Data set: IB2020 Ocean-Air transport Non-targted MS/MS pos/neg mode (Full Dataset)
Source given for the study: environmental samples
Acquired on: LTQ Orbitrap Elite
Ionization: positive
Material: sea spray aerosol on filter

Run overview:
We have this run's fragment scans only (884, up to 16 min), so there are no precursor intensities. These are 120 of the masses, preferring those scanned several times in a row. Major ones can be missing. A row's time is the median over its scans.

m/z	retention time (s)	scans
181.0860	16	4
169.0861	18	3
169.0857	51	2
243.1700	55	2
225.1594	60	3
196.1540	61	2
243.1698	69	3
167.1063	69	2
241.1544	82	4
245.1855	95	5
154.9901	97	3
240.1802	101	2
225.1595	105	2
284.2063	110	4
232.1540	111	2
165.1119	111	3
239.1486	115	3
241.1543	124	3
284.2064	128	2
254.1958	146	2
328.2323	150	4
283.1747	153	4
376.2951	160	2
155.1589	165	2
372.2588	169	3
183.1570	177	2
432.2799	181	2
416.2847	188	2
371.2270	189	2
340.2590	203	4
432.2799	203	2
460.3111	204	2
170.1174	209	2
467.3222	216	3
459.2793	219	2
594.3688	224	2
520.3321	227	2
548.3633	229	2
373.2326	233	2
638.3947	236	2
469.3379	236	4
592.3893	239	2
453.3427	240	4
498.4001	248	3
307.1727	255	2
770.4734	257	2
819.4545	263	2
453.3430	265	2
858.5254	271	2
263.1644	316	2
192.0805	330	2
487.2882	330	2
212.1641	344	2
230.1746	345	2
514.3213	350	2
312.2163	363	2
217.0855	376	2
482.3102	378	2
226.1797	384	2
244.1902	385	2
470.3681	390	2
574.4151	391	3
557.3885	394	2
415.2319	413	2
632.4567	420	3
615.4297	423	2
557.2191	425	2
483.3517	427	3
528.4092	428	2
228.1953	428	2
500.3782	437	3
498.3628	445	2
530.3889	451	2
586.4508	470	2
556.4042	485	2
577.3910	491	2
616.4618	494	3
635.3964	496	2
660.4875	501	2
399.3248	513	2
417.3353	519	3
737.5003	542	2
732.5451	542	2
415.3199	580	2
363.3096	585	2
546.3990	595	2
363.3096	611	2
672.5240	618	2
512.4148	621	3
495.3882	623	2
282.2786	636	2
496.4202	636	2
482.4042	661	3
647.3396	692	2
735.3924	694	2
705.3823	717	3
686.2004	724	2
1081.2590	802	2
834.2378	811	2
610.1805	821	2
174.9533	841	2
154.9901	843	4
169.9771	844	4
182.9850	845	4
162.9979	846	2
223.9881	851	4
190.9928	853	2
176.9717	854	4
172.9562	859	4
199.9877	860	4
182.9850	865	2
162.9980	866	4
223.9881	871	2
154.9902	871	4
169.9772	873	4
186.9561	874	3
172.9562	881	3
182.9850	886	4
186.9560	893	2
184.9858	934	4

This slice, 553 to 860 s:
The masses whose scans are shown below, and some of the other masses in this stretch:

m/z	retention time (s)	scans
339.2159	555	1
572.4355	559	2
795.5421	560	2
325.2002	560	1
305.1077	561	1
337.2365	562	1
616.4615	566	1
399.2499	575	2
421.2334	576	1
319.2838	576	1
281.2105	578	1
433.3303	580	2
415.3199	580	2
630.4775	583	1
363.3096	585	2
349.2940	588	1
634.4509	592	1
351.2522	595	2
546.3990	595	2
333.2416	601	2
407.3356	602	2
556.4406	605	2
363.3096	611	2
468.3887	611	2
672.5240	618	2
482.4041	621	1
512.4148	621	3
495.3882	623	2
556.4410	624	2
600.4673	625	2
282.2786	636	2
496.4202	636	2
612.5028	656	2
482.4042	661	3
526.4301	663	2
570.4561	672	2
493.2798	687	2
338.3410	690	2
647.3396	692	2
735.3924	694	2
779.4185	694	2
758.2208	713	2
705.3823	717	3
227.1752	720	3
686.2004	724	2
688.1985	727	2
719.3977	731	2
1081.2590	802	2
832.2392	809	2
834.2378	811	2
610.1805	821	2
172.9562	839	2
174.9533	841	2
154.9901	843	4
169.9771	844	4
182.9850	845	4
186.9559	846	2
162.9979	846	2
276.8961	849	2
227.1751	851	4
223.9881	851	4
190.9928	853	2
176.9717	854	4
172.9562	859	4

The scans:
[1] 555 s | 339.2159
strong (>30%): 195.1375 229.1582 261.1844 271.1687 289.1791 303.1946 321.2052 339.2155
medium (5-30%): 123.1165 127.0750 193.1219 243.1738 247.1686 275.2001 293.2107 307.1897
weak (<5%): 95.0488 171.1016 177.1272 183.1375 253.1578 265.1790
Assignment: The ion is C19H31O5+.
Peak assignments:
123.1165: C9H15+
127.0750: C7H11O2+
193.1219: C12H17O2+
195.1375: C12H19O2+
229.1582: C16H21O+
243.1738: C17H23O+
247.1686: C16H23O2+ (C3H8O3 lost)
261.1844: C17H25O2+ (C2H6O3 lost)
265.1790: C16H25O3+ (C3H6O2 lost)
271.1687: C18H23O2+
275.2001: C18H27O2+ (CH2O2 + H2O lost)
289.1791: C18H25O3+
293.2107: C18H29O3+ (CH2O2 lost)
303.1946: C19H27O3+ (2 H2O lost)
307.1897: C18H27O4+ (CH4O lost)
321.2052: C19H29O4+ (H2O lost)
339.2155: precursor

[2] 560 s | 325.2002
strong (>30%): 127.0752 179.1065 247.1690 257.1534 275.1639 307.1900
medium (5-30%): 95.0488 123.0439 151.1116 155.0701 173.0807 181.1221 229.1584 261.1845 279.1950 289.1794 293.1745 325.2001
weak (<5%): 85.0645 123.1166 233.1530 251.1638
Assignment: The ion is C18H29O5+.
Peak assignments:
85.0645: C5H9O+
95.0488: C6H7O+
123.0439: C7H7O2+
127.0752: C7H11O2+
151.1116: C10H15O+
155.0701: C8H11O3+
173.0807: C8H13O4+
179.1065: C11H15O2+
181.1221: C11H17O2+
229.1584: C16H21O+
247.1690: C16H23O2+ (C2H6O3 lost)
251.1638: C15H23O3+ (C3H6O2 lost)
257.1534: C17H21O2+
261.1845: C17H25O2+ (CH2O2 + H2O lost)
275.1639: C17H23O3+
279.1950: C17H27O3+ (CH2O2 lost)
289.1794: C18H25O3+ (2 H2O lost)
293.1745: C17H25O4+ (CH4O lost)
307.1900: C18H27O4+ (H2O lost)
325.2001: precursor

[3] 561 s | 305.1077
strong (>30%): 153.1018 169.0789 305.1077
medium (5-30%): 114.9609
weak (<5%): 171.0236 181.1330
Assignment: C12H21N2O3PS, seen as [M+H]+; assigned to diazinon, CCOP(=S)(OCC)Oc1cc(C)nc(C(C)C)n1.
Structure candidates for C12H21N2O3PS [M+H]+, most likely first:
diazinon, CCOP(=S)(OCC)Oc1cc(C)nc(C(C)C)n1: 0.93
none of these: 0.07
Peak assignments:
114.9609: H4O3PS+
169.0789: C8H13N2S+
305.1077: precursor

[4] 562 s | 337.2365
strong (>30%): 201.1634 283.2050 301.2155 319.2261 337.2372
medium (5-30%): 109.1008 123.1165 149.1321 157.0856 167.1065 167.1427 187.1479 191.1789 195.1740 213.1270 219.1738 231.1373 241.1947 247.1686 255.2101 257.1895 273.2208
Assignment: The ion is C20H33O4+.
Peak assignments:
109.1008: C8H13+
123.1165: C9H15+
149.1321: C11H17+
157.0856: C8H13O3+
167.1065: C10H15O2+
167.1427: C11H19O+
187.1479: C14H19+
191.1789: C14H23+
195.1740: C13H23O+
201.1634: C15H21+
219.1738: C15H23O+
241.1947: C18H25+
247.1686: C16H23O2+ (C4H10O2 lost)
255.2101: C19H27+
257.1895: C18H25O+
273.2208: C19H29O+ (CH2O2 + H2O lost)
283.2050: C20H27O+ (3 H2O lost)
301.2155: C20H29O2+ (2 H2O lost)
319.2261: C20H31O3+ (H2O lost)
337.2372: precursor

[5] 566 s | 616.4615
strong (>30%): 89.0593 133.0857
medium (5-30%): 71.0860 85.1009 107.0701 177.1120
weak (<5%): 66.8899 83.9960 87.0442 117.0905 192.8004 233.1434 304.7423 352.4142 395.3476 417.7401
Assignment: Likely formula C30H62O11 ([M+NH4]+, ion C30H66NO11+).
Structure candidates for C30H62O11 [M+NH4]+, most likely first:
CCCCCCCCCCOCCOCCOCCOCCOCCOCCOCCOCCOCCOCCO: 0.46
none of these: 0.54
Peak assignments:
71.0860: C5H11+
85.1009: C6H13+
87.0442: C4H7O2+
89.0593: C4H9O2+
107.0701: C4H11O3+
117.0905: C6H13O2+
133.0857: C6H13O3+
177.1120: C8H17O4+

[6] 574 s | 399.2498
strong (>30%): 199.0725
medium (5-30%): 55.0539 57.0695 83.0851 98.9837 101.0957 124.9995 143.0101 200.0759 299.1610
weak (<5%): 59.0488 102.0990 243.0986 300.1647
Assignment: [M+H]+ of Tri(butoxyethyl)phosphate (C18H39O7P); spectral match. CCCCOCCOP(=O)(OCCOCCCC)OCCOCCCC A positional isomer or stereoisomer could give the same spectrum.
Peak assignments:
57.0695: C4H9+
59.0488: C3H7O+
83.0851: C6H11+
98.9837: H4O4P+
101.0957: C6H13O+
124.9995: C2H6O4P+
143.0101: C2H8O5P+
199.0725: C6H16O5P+
243.0986: C8H20O6P+
299.1610: C12H28O6P+

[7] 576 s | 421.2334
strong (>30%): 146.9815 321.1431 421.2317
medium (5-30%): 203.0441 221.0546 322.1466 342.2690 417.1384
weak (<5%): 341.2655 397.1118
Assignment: Elutes with scan 6, and together they fit one molecule, C18H39O7P, as [M+H]+ there and [M+Na]+ here. The ion is then C18H39NaO7P+.
Structure candidates for C18H39O7P [M+Na]+, most likely first:
Tri(butoxyethyl)phosphate, CCCCOCCOP(=O)(OCCOCCCC)OCCOCCCC: 0.17
none of these: 0.83
Peak assignments:
146.9815: C2H5NaO4P+
203.0441: C6H13NaO4P+
221.0546: C6H15NaO5P+
321.1431: C12H27NaO6P+
421.2317: precursor

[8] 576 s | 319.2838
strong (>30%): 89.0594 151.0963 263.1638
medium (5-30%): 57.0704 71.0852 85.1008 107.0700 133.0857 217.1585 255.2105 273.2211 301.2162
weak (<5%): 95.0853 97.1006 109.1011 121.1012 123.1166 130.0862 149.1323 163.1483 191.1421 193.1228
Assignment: Likely formula C18H38O4 ([M+H]+, ion C18H39O4+).
Peak assignments:
57.0704: C4H9+
71.0852: C5H11+
85.1008: C6H13+
107.0700: C4H11O3+
151.0963: C6H15O4+

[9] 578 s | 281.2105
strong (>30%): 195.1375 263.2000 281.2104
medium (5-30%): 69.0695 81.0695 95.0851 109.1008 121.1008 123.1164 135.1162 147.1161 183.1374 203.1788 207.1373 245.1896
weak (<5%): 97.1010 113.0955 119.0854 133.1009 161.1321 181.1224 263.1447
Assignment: The ion is C17H29O3+.
Peak assignments:
69.0695: C5H9+
81.0695: C6H9+
95.0851: C7H11+
97.1010: C7H13+
109.1008: C8H13+
113.0955: C7H13O+
119.0854: C9H11+
121.1008: C9H13+
123.1164: C9H15+
133.1009: C10H13+
135.1162: C10H15+
147.1161: C11H15+
161.1321: C12H17+
181.1224: C11H17O2+
183.1374: C11H19O2+ (C6H10O lost)
195.1375: C12H19O2+ (C5H10O lost)
203.1788: C15H23+ (C2H6O3 lost)
207.1373: C13H19O2+ (C4H10O lost)
245.1896: C17H25O+ (2 H2O lost)
263.2000: C17H27O2+ (H2O lost)
281.2104: precursor

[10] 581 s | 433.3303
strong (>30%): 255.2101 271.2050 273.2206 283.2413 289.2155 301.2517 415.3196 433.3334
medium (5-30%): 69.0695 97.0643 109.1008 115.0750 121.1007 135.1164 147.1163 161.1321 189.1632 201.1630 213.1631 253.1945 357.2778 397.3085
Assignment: The ion is C27H45O4+.
Peak assignments:
69.0695: C5H9+
97.0643: C6H9O+
109.1008: C8H13+
115.0750: C6H11O2+
121.1007: C9H13+
135.1164: C10H15+
147.1163: C11H15+
161.1321: C12H17+
189.1632: C14H21+
201.1630: C15H21+
213.1631: C16H21+
255.2101: C19H27+
271.2050: C19H27O+
273.2206: C19H29O+
283.2413: C21H31+
289.2155: C19H29O2+
301.2517: C21H33O+
357.2778: C24H37O2+ (C3H8O2 lost)
397.3085: C27H41O2+ (2 H2O lost)
415.3196: C27H43O3+ (H2O lost)
433.3334: precursor

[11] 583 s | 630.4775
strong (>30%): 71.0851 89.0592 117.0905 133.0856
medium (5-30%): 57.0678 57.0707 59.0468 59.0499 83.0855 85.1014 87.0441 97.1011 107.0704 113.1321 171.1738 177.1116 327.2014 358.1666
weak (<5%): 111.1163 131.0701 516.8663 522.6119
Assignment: Likely formula C31H64O11 ([M+NH4]+, ion C31H68NO11+).
Structure candidates for C31H64O11 [M+NH4]+, most likely first:
CCCCCCCCOCC(C)OCC(C)OCC(C)OCCOCCOCCOCCOCCOCCOCCO (in silico): 0.14
CCCCC(CC)COCC(C)OCC(C)OCC(C)OCCOCCOCCOCCOCCOCCOCCO (in silico): 0.05
CCCCCCCCCCCOCCOCCOCCOCCOCCOCCOCCOCCOCCOCCO: 0.04
none of these: 0.77
Peak assignments:
57.0707: C4H9+
59.0499: C3H7O+
71.0851: C5H11+
83.0855: C6H11+
85.1014: C6H13+
87.0441: C4H7O2+
89.0592: C4H9O2+
97.1011: C7H13+
107.0704: C4H11O3+
113.1321: C8H17+
117.0905: C6H13O2+
131.0701: C6H11O3+
133.0856: C6H13O3+
171.1738: C11H23O+
177.1116: C8H17O4+
327.2014: C14H31O8+

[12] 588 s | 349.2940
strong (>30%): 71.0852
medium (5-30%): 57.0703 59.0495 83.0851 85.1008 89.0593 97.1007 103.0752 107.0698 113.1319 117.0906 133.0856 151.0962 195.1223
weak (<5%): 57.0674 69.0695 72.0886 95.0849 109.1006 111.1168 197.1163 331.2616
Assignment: Likely formula C19H40O5 ([M+H]+, ion C19H41O5+).
Peak assignments:
57.0703: C4H9+
59.0495: C3H7O+
71.0852: C5H11+
83.0851: C6H11+
85.1008: C6H13+
97.1007: C7H13+
103.0752: C5H11O2+
107.0698: C4H11O3+
113.1319: C8H17+
117.0906: C6H13O2+
151.0962: C6H15O4+
195.1223: C8H19O5+

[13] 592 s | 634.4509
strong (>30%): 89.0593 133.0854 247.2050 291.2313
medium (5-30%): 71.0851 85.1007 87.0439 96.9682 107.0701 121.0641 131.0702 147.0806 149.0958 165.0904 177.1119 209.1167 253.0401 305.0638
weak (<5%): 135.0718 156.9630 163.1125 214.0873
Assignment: C33H60O10, [M+NH4]+: Nonoxynol-9 or an isomer (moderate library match). CCCCCCCCCc1ccc(OCCOCCOCCOCCOCCOCCOCCOCCOCCO)cc1.
Peak assignments:
71.0851: C5H11+
85.1007: C6H13+
87.0439: C4H7O2+
89.0593: C4H9O2+
107.0701: C4H11O3+
121.0641: C8H9O+
131.0702: C6H11O3+
133.0854: C6H13O3+
147.0806: C10H11O+
149.0958: C10H13O+
165.0904: C10H13O2+
177.1119: C8H17O4+
209.1167: C12H17O3+
247.2050: C17H27O+
291.2313: C19H31O2+

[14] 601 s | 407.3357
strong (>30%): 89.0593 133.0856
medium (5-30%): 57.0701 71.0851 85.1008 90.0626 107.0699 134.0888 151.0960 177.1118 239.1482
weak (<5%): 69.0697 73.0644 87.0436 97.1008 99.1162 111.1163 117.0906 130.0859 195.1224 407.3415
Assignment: Level 2: Laureth-5 | C22H46O6 | [M+H]+ | CCCCCCCCCCCCOCCOCCOCCOCCOCCO The spectrum does not place double bonds or branches.
Peak assignments:
57.0701: C4H9+
69.0697: C5H9+
71.0851: C5H11+
73.0644: C4H9O+
85.1008: C6H13+
87.0436: C4H7O2+
97.1008: C7H13+
99.1162: C7H15+
111.1163: C8H15+
117.0906: C6H13O2+
151.0960: C6H15O4+
195.1224: C8H19O5+
239.1482: C10H23O6+

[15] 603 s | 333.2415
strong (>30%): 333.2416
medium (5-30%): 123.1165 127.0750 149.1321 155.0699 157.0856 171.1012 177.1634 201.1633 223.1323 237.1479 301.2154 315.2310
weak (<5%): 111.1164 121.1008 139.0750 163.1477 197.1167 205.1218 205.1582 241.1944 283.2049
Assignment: The ion is C21H33O3+. Class: Prenol lipids.
Peak assignments:
111.1164: C8H15+
121.1008: C9H13+
123.1165: C9H15+
127.0750: C7H11O2+
139.0750: C8H11O2+
149.1321: C11H17+
155.0699: C8H11O3+
157.0856: C8H13O3+
163.1477: C12H19+
171.1012: C9H15O3+
177.1634: C13H21+
197.1167: C11H17O3+
201.1633: C15H21+
205.1218: C13H17O2+
205.1582: C14H21O+
223.1323: C13H19O3+
237.1479: C14H21O3+ (C7H12 lost)
241.1944: C18H25+ (C3H8O3 lost)
283.2049: C20H27O+
301.2154: C20H29O2+ (CH4O lost)
315.2310: C21H31O2+ (H2O lost)
333.2416: precursor

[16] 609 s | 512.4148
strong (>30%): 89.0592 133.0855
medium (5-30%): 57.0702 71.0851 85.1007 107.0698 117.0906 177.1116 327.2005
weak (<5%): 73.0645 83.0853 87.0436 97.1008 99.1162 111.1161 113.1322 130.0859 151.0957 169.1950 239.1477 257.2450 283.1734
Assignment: Tentatively Dodecylheptaglycol, CCCCCCCCCCCCOCCOCCOCCOCCOCCOCCOCCO or a related isomer (C26H54O8, [M+NH4]+). Class: Organooxygen compounds.
Peak assignments:
57.0702: C4H9+
71.0851: C5H11+
85.1007: C6H13+
87.0436: C4H7O2+
89.0592: C4H9O2+
99.1162: C7H15+
107.0698: C4H11O3+
117.0906: C6H13O2+
133.0855: C6H13O3+
177.1116: C8H17O4+
239.1477: C10H23O6+
327.2005: C14H31O8+

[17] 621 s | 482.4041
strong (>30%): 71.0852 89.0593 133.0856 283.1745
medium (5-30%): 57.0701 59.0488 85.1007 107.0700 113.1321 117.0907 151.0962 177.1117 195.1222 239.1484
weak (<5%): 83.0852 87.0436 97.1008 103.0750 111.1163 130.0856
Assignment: Likely formula C25H52O7 ([M+NH4]+, ion C25H56NO7+).
Peak assignments:
57.0701: C4H9+
59.0488: C3H7O+
71.0852: C5H11+
85.1007: C6H13+
107.0700: C4H11O3+
113.1321: C8H17+
117.0907: C6H13O2+
151.0962: C6H15O4+
195.1222: C8H19O5+
239.1484: C10H23O6+
283.1745: C12H27O7+

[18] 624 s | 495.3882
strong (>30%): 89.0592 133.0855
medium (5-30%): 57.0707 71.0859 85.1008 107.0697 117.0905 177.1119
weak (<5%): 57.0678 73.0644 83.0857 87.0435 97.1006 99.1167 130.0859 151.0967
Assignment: This mass peaks at the same time as that of scan 16, and together they fit one molecule, C26H54O8, as [M+NH4]+ there and [M+H]+ here. So this ion is probably C26H55O8+.
Peak assignments:
57.0707: C4H9+
71.0859: C5H11+
73.0644: C4H9O+
85.1008: C6H13+
87.0435: C4H7O2+
89.0592: C4H9O2+
97.1006: C7H13+
107.0697: C4H11O3+
117.0905: C6H13O2+
133.0855: C6H13O3+
177.1119: C8H17O4+

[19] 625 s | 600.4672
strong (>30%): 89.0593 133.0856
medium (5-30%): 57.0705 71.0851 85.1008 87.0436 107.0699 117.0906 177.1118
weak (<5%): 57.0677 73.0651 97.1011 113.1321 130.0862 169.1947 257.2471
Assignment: Level 2: Polidocanol | C30H62O10 | [M+NH4]+ | C(COCCOCCOCCOCCOCCOCCOCCOCCO)OCCCCCCCCCCCC Branching and double-bond position are not determined by this spectrum.
Peak assignments:
57.0705: C4H9+
71.0851: C5H11+
73.0651: C4H9O+
85.1008: C6H13+
89.0593: C4H9O2+
117.0906: C6H13O2+
133.0856: C6H13O3+
177.1118: C8H17O4+
257.2471: C16H33O2+

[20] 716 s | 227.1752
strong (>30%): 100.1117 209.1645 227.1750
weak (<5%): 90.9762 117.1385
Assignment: The ion is C12H23N2O2+.
Peak assignments:
100.1117: C6H14N+
209.1645: C12H21N2O+ (H2O lost)
227.1750: precursor

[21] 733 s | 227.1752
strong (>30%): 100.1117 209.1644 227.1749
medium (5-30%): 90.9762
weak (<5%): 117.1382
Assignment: The ion is C12H23N2O2+.
Peak assignments:
100.1117: C6H14N+
209.1644: C12H21N2O+ (H2O lost)
227.1749: precursor

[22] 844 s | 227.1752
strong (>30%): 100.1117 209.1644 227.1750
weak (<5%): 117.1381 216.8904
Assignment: The ion is C12H23N2O2+.
Peak assignments:
100.1117: C6H14N+
209.1644: C12H21N2O+ (H2O lost)
227.1750: precursor

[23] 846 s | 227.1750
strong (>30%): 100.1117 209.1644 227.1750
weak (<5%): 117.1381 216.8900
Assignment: The ion is C12H23N2O2+.
Peak assignments:
100.1117: C6H14N+
209.1644: C12H21N2O+ (H2O lost)
227.1750: precursor

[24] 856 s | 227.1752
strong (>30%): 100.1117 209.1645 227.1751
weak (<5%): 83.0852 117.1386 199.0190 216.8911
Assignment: The ion is C12H23N2O2+.
Peak assignments:
100.1117: C6H14N+
209.1645: C12H21N2O+ (H2O lost)
227.1751: precursor

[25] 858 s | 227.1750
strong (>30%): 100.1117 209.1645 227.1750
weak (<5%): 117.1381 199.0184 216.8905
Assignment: The ion is C12H23N2O2+.
Peak assignments:
100.1117: C6H14N+
209.1645: C12H21N2O+ (H2O lost)
227.1750: precursor

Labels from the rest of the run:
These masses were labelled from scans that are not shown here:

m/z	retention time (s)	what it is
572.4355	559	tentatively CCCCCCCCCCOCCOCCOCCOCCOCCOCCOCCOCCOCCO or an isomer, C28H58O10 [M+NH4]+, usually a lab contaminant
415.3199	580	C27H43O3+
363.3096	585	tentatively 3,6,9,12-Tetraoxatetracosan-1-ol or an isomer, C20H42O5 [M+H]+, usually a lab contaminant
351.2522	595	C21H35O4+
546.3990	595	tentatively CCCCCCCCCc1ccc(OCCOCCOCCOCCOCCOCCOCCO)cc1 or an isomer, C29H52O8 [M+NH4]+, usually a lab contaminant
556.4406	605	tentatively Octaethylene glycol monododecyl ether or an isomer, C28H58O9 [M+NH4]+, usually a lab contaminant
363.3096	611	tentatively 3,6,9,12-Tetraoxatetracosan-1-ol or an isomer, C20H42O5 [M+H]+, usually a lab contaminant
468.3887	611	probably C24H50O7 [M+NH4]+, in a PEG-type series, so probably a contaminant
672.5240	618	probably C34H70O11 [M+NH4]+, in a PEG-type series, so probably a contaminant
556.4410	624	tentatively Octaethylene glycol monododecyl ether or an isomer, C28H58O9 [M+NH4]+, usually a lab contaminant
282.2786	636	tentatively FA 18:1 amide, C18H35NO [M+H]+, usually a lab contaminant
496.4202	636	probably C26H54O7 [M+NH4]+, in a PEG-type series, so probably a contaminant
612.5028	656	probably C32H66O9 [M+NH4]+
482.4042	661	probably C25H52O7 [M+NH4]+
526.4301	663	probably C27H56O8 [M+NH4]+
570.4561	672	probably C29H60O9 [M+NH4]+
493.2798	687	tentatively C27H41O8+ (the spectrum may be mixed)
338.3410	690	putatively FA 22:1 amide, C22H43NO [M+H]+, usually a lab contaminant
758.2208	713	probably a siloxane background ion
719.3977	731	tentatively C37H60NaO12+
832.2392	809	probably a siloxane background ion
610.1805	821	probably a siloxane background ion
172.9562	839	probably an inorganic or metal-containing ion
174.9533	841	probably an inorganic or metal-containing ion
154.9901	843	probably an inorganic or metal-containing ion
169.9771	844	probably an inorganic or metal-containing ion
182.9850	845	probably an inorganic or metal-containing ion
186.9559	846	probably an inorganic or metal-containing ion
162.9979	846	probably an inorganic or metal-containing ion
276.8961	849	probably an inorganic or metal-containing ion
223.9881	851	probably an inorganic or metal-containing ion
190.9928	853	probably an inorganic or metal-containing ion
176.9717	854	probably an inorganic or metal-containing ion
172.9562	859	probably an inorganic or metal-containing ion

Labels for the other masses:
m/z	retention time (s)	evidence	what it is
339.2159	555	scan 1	C19H31O5+
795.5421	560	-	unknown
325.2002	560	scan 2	C18H29O5+
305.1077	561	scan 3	diazinon, C12H21N2O3PS [M+H]+
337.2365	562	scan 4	C20H33O4+
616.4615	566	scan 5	probably C30H62O11 [M+NH4]+
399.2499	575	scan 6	putatively Tri(butoxyethyl)phosphate, C18H39O7P [M+H]+, usually a lab contaminant
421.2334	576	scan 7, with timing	probably [M+Na]+ of the molecule that gives 399.2499 (putatively Tri(butoxyethyl)phosphate), usually a lab contaminant
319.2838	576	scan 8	probably C18H38O4 [M+H]+
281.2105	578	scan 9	C17H29O3+
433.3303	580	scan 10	C27H45O4+
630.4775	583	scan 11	probably C31H64O11 [M+NH4]+
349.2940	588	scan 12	probably C19H40O5 [M+H]+
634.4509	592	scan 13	tentatively Nonoxynol-9 or an isomer, C33H60O10 [M+NH4]+, usually a lab contaminant
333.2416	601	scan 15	C21H33O3+
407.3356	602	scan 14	putatively Laureth-5 or an isomer, C22H46O6 [M+H]+, usually a lab contaminant
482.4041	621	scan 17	probably C25H52O7 [M+NH4]+
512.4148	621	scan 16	tentatively Dodecylheptaglycol or an isomer, C26H54O8 [M+NH4]+, usually a lab contaminant
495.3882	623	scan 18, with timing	probably [M+H]+ of the molecule that gives 512.4148 (tentatively Dodecylheptaglycol or an isomer), usually a lab contaminant
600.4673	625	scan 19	putatively Polidocanol or an isomer, C30H62O10 [M+NH4]+, usually a lab contaminant
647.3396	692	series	likely a PEG-type polymer or detergent, in a series 44.026 Da apart in neutral mass
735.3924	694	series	likely a PEG-type polymer or detergent, in a series 44.026 Da apart in neutral mass
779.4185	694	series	likely a PEG-type polymer or detergent, in a series 44.026 Da apart in neutral mass
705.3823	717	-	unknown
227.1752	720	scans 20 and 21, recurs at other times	C12H23N2O2+ (perhaps background, or a peak's tail)
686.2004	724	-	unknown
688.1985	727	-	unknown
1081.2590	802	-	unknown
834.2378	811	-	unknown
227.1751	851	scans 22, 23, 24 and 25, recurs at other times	C12H23N2O2+ (perhaps background, or a peak's tail)

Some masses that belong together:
- At 575 s, 2 masses probably come from one molecule, putatively Tri(butoxyethyl)phosphate (C18H39O7P), usually a lab contaminant: 399.2499 [M+H]+ and 421.2334 [M+Na]+.
- At 621 s, 2 masses probably come from one molecule, tentatively Dodecylheptaglycol or an isomer (C26H54O8), usually a lab contaminant: 512.4148 [M+NH4]+ and 495.3882 [M+H]+.